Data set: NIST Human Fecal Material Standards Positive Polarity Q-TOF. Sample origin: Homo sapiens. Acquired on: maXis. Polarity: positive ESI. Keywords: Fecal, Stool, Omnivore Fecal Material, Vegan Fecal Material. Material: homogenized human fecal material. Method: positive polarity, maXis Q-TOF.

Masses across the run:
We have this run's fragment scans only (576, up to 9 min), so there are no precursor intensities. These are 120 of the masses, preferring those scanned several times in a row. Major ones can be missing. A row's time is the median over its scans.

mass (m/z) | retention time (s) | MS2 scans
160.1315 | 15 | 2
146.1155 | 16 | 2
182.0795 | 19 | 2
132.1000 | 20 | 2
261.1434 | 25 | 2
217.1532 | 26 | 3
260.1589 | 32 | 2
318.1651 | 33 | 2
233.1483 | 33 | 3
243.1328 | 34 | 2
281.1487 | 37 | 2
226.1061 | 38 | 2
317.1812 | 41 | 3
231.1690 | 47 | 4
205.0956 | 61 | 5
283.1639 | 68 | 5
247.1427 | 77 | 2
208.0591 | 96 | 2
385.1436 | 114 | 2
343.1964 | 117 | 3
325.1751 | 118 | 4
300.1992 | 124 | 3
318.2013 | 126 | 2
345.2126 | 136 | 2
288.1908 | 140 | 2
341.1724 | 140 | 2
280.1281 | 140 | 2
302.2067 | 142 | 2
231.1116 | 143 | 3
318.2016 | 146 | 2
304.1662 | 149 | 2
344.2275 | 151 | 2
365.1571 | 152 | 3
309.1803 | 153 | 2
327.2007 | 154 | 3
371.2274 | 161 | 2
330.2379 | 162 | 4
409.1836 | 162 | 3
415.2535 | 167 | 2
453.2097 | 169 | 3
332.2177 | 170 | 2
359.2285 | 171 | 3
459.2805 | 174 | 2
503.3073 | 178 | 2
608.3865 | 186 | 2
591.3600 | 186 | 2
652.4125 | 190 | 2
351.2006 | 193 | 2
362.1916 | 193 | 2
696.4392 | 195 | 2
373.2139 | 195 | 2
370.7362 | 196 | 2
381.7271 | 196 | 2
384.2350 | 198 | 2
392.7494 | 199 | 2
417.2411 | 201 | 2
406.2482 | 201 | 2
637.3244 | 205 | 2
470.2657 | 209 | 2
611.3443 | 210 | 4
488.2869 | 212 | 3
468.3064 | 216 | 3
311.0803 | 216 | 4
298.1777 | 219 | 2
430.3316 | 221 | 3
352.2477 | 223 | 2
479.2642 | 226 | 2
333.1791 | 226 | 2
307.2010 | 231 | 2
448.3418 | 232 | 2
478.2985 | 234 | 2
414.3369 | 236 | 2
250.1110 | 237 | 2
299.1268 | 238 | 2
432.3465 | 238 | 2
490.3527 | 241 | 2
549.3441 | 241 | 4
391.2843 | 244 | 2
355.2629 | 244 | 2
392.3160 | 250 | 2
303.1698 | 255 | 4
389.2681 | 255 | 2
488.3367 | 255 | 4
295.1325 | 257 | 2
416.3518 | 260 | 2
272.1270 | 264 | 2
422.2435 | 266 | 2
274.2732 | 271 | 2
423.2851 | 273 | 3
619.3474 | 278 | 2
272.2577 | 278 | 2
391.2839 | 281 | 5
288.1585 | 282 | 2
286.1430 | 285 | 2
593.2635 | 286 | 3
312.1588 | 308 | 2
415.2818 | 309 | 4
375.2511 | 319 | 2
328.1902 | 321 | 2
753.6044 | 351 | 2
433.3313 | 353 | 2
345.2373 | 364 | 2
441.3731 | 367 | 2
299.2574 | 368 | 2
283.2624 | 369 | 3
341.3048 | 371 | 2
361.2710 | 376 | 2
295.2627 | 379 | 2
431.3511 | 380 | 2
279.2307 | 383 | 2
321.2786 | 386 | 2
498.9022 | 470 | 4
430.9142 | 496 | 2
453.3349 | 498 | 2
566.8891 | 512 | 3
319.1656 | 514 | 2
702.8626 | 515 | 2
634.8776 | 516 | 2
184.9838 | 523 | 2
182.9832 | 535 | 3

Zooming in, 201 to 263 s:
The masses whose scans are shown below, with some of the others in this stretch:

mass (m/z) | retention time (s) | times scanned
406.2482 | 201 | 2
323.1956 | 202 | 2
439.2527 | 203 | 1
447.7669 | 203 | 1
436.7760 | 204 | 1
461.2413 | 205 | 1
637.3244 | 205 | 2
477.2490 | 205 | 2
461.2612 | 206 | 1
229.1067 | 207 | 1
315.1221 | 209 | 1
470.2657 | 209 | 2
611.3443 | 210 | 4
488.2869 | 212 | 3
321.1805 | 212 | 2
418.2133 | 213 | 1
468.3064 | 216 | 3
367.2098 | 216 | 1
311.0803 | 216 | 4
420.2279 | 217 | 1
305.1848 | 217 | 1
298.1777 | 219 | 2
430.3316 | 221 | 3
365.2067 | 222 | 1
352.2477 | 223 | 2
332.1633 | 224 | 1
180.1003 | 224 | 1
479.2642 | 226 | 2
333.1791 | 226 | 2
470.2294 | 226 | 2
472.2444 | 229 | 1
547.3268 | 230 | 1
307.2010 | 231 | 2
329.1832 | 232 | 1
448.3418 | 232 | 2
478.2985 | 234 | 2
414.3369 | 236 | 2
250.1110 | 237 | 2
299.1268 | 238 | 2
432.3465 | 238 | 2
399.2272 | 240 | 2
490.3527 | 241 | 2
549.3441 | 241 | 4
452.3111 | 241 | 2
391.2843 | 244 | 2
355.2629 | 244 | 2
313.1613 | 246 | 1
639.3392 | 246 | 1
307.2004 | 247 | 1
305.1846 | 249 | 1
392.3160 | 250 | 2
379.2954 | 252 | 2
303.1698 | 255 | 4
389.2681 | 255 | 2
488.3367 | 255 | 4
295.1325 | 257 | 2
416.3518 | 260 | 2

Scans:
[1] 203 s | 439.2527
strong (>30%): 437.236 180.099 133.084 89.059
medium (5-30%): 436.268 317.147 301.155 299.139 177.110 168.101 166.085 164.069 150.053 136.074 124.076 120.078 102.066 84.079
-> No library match. No formula scored well. By mass alone: 124.076 C7H10NO+, 89.059 C4H9O2+, 84.079 C5H10N+. Commonly read as 89.059 (polyethylene glycol unit), though other structures fit.

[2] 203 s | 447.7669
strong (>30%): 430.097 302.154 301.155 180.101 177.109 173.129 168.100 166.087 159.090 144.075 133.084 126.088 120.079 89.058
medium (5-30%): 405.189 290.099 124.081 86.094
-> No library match. No formula scored well. By mass alone: 89.058 C4H9O2+, 86.094 C5H12N+. Commonly read as 89.058 (polyethylene glycol unit), 86.094 (leucine or isoleucine immonium), though other structures fit.

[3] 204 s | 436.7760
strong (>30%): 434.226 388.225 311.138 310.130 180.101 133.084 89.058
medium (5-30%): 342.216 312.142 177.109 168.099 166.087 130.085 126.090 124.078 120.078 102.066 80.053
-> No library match. No formula scored well. By mass alone: 89.058 C4H9O2+. Commonly read as 89.058 (polyethylene glycol unit), though other structures fit.

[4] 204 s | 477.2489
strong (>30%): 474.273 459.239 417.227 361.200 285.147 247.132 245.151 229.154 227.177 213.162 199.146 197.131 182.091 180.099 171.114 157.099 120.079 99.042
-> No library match. Formula candidates: C27H33N4O4+ 0.23; C25H38N2O5P+ 0.10. Precursor loses C2H4O2 to 417.227.

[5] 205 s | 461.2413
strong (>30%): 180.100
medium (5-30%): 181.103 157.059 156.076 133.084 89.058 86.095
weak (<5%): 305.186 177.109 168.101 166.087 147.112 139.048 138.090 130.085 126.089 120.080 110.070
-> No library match. No formula scored well. By mass alone: 89.058 C4H9O2+, 86.095 C5H12N+.

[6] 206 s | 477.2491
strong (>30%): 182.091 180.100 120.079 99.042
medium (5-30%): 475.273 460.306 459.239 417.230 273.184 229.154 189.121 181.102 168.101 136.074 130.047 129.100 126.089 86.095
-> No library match. Formula candidates: C25H38N2O5P+ 0.25. By mass alone: 86.095 C5H12N+. Commonly read as 86.095 (leucine or isoleucine immonium), though other structures fit.

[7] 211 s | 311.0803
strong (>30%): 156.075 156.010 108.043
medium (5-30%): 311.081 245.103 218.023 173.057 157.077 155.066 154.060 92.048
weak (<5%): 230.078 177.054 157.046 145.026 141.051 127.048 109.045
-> Likely Sulfadimethoxine, COc1cc(NS(=O)(=O)c2ccc(N)cc2)nc(OC)n1 (C12H14N4O4S, [M+H]+).
Structure candidates for C12H14N4O4S [M+H]+, most likely first:
- 79% Sulfadimethoxine, COc1cc(NS(=O)(=O)c2ccc(N)cc2)nc(OC)n1
- 9% sulphamoprine, COc1cc(OC)nc(NS(=O)(=O)c2ccc(N)cc2)n1
- 5% Sulfadoxine, COc1ncnc(NS(=O)(=O)c2ccc(N)cc2)c1OC
- 7% not listed

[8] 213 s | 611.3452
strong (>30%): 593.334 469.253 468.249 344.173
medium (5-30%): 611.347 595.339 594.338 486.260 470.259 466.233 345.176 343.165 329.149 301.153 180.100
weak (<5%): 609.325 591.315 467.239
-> Ion formula probably C33H47N4O7+. Another ion of the same compound would help confirm this.

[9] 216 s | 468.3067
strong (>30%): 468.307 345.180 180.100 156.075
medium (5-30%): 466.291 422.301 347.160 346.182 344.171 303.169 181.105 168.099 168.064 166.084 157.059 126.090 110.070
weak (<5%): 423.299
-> Ion formula probably C24H42N3O6+.

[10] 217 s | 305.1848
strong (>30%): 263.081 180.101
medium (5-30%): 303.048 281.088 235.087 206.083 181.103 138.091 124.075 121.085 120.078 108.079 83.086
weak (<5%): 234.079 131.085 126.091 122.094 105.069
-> Composition C17H25N2O3+; not identified further. This scan alone may not settle the call.

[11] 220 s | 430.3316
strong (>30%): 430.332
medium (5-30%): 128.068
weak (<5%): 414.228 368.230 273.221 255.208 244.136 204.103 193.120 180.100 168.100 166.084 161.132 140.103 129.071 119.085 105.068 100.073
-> Ion formula probably C27H44NO3+.

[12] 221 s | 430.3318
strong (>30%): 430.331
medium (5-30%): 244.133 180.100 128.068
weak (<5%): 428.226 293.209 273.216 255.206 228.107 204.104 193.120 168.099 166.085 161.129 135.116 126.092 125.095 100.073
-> Ion formula probably C27H44NO3+.

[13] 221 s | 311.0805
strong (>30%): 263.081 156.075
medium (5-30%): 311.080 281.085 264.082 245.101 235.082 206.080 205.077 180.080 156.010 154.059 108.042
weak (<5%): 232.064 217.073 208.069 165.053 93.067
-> Composition C12H15N4O4S+; not identified further.

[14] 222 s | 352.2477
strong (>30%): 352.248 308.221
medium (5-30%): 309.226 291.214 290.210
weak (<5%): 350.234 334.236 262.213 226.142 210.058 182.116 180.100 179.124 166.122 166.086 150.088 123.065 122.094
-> Ion C20H34NO4+, likely [M+H]+ of C20H33NO4; structure open.

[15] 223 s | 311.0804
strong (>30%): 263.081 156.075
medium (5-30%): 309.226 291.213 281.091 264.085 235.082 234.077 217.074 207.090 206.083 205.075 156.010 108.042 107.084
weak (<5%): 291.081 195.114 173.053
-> Composition C12H15N4O4S+; not identified further.

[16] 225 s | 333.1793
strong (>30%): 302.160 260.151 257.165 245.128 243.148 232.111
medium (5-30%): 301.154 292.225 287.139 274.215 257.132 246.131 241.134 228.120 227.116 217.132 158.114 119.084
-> Ion C18H25N2O4+, likely [M+H]+ of C18H24N2O4; structure open. This scan alone may not settle the call.

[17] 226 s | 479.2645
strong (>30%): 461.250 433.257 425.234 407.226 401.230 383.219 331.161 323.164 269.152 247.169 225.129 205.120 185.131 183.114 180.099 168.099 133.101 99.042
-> Ion C26H39O8+, likely [M+H]+ of C26H38O8; structure open.
Structure candidates for C26H38O8 [M+H]+, most likely first:
- 18% C=C1CC2C(C)(CCC(=O)O)C(C(C)(C)O)CCC2(C)C2C(=O)OC(C)(C(=O)OC)C(=O)C12C
- 4% C=C1CC2C(C)(CCC(=O)O)C(C(C)(C)O)CCC2(C)C2(C(=O)OC)C(=O)C(C)(O)C(=O)C12C
- 78% not listed

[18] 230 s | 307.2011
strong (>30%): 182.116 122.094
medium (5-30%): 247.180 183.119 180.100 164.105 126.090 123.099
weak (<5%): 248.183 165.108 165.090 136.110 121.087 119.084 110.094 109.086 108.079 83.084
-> Ion formula probably C17H27N2O3+.

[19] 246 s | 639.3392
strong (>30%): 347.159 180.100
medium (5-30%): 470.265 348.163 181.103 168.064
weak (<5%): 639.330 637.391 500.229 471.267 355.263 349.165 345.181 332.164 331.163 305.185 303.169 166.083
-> Ion C34H47N4O8+, likely [M+H]+ of C34H46N4O8; structure open. Likely class: Tetrapyrroles and derivatives.

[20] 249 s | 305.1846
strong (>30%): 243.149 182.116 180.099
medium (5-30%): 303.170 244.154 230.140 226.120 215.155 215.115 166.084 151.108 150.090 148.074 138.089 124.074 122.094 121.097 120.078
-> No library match. Formula candidates: C17H25N2O3+ 0.44.

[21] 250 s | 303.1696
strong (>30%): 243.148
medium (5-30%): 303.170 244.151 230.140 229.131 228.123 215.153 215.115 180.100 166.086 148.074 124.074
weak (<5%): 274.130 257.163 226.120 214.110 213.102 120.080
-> Tentatively CCC1=C(C)C(=O)NC1=Cc1[nH]c(C)c(CCC(=O)O)c1C or a related isomer (C17H22N2O3, [M+H]+).
Structure candidates for C17H22N2O3 [M+H]+, most likely first:
- 20% CCC1=C(C)C(=O)NC1=Cc1[nH]c(C)c(CCC(=O)O)c1C
- 4% CCC1=C(CC)C(=Cc2[nH]cc(CCC(=O)O)c2C)NC1=O
- 3% CCC1=C(C)C(=O)NC1=Cc1cc(C)c(CCCC(=O)O)[nH]1
- 73% not listed

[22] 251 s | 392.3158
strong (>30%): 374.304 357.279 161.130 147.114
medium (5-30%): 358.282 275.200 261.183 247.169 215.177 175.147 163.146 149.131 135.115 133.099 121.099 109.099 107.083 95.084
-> Tentatively CC(CCC(=O)O)C1CCC2C3C(O)CC4CC(N)CCC4(C)C3CCC12C or a related isomer (C24H41NO3, [M+H]+).
Structure candidates for C24H41NO3 [M+H]+, most likely first:
- 12% CC(CCC(=O)O)C1CCC2C3C(O)CC4CC(N)CCC4(C)C3CCC12C
- 8% CC(CCC(=O)O)C1CCC2C3CCC4CC(N)CCC4(C)C3CC(O)C12C
- 80% not listed

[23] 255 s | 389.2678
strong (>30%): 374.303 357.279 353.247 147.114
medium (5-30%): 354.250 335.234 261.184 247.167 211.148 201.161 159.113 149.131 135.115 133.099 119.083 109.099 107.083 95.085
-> Composition C24H37O4+; not identified further. Likely class: Steroids and steroid derivatives.

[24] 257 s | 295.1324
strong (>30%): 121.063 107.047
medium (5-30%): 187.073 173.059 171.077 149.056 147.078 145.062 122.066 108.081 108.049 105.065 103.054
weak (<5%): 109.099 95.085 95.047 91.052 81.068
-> Ion C19H19O3+, likely [M+H]+ of C19H18O3; structure open.

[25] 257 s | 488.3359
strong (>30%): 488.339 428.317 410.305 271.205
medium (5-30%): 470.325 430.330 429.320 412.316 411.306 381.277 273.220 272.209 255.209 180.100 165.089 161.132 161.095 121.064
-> Ion C29H46NO5+, likely [M+H]+ of C29H45NO5; structure open. Likely class: Steroids and steroid derivatives.

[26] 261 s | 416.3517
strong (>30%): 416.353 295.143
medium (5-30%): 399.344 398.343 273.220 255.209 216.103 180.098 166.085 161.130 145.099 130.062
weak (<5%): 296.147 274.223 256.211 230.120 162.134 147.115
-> Composition C27H46NO2+; not identified further.

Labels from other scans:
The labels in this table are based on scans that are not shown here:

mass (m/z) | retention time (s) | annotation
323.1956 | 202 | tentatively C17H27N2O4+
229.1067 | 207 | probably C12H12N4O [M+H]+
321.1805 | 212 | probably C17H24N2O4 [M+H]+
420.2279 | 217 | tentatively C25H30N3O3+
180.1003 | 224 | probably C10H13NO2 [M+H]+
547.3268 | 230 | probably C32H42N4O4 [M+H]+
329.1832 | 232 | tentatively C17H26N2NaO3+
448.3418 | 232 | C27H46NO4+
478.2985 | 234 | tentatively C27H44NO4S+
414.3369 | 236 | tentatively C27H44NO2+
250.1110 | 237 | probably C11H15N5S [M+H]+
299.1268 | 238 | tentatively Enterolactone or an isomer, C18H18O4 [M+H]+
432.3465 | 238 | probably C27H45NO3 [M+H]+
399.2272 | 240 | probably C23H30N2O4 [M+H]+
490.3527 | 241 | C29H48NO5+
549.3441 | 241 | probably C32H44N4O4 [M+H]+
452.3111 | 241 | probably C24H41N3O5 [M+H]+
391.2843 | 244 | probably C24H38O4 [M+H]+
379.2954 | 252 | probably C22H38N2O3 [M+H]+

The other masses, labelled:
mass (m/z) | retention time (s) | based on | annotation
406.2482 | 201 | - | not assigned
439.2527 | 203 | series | probably an ethoxylated polymer, in a series with steps of C2H4O
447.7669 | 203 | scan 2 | not assigned
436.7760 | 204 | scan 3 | not assigned
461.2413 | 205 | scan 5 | not assigned
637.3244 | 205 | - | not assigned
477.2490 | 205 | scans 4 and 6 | not assigned
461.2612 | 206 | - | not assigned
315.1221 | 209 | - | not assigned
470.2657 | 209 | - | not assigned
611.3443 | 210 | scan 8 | tentatively C33H47N4O7+
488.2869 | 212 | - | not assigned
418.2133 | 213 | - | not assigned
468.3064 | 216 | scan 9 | tentatively C24H42N3O6+
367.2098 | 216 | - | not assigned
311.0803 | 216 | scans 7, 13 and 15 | likely Sulfadimethoxine, C12H14N4O4S [M+H]+, often an added standard
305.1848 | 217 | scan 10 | probably C17H25N2O3+
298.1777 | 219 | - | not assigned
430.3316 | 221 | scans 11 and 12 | tentatively C27H44NO3+
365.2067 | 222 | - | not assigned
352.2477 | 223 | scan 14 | probably C20H33NO4 [M+H]+
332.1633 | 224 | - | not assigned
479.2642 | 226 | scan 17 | probably C26H38O8 [M+H]+
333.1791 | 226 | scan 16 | probably C18H24N2O4 [M+H]+
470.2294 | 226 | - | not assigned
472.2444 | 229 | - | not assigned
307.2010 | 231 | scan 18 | tentatively C17H27N2O3+
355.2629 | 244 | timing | probably [M+H-2H2O]+ of the molecule that gives 391.2843 (C24H38O4)
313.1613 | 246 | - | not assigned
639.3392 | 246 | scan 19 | probably C34H46N4O8 [M+H]+
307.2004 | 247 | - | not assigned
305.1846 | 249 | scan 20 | not assigned
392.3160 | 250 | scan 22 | tentatively CC(CCC(=O)O)C1CCC2C3C(O)CC4CC(N)CCC4(C)C3CCC12C or an isomer, C24H41NO3 [M+H]+
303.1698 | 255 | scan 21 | tentatively CCC1=C(C)C(=O)NC1=Cc1[nH]c(C)c(CCC(=O)O)c1C or an isomer, C17H22N2O3 [M+H]+
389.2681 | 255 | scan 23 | C24H37O4+
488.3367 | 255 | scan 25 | probably C29H45NO5 [M+H]+
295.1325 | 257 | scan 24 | probably C19H18O3 [M+H]+
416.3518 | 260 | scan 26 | probably C27H46NO2+

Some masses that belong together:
- At 244 s, 2 masses probably come from one molecule, C24H38O4: 391.2843 [M+H]+ and 355.2629 [M+H-2H2O]+.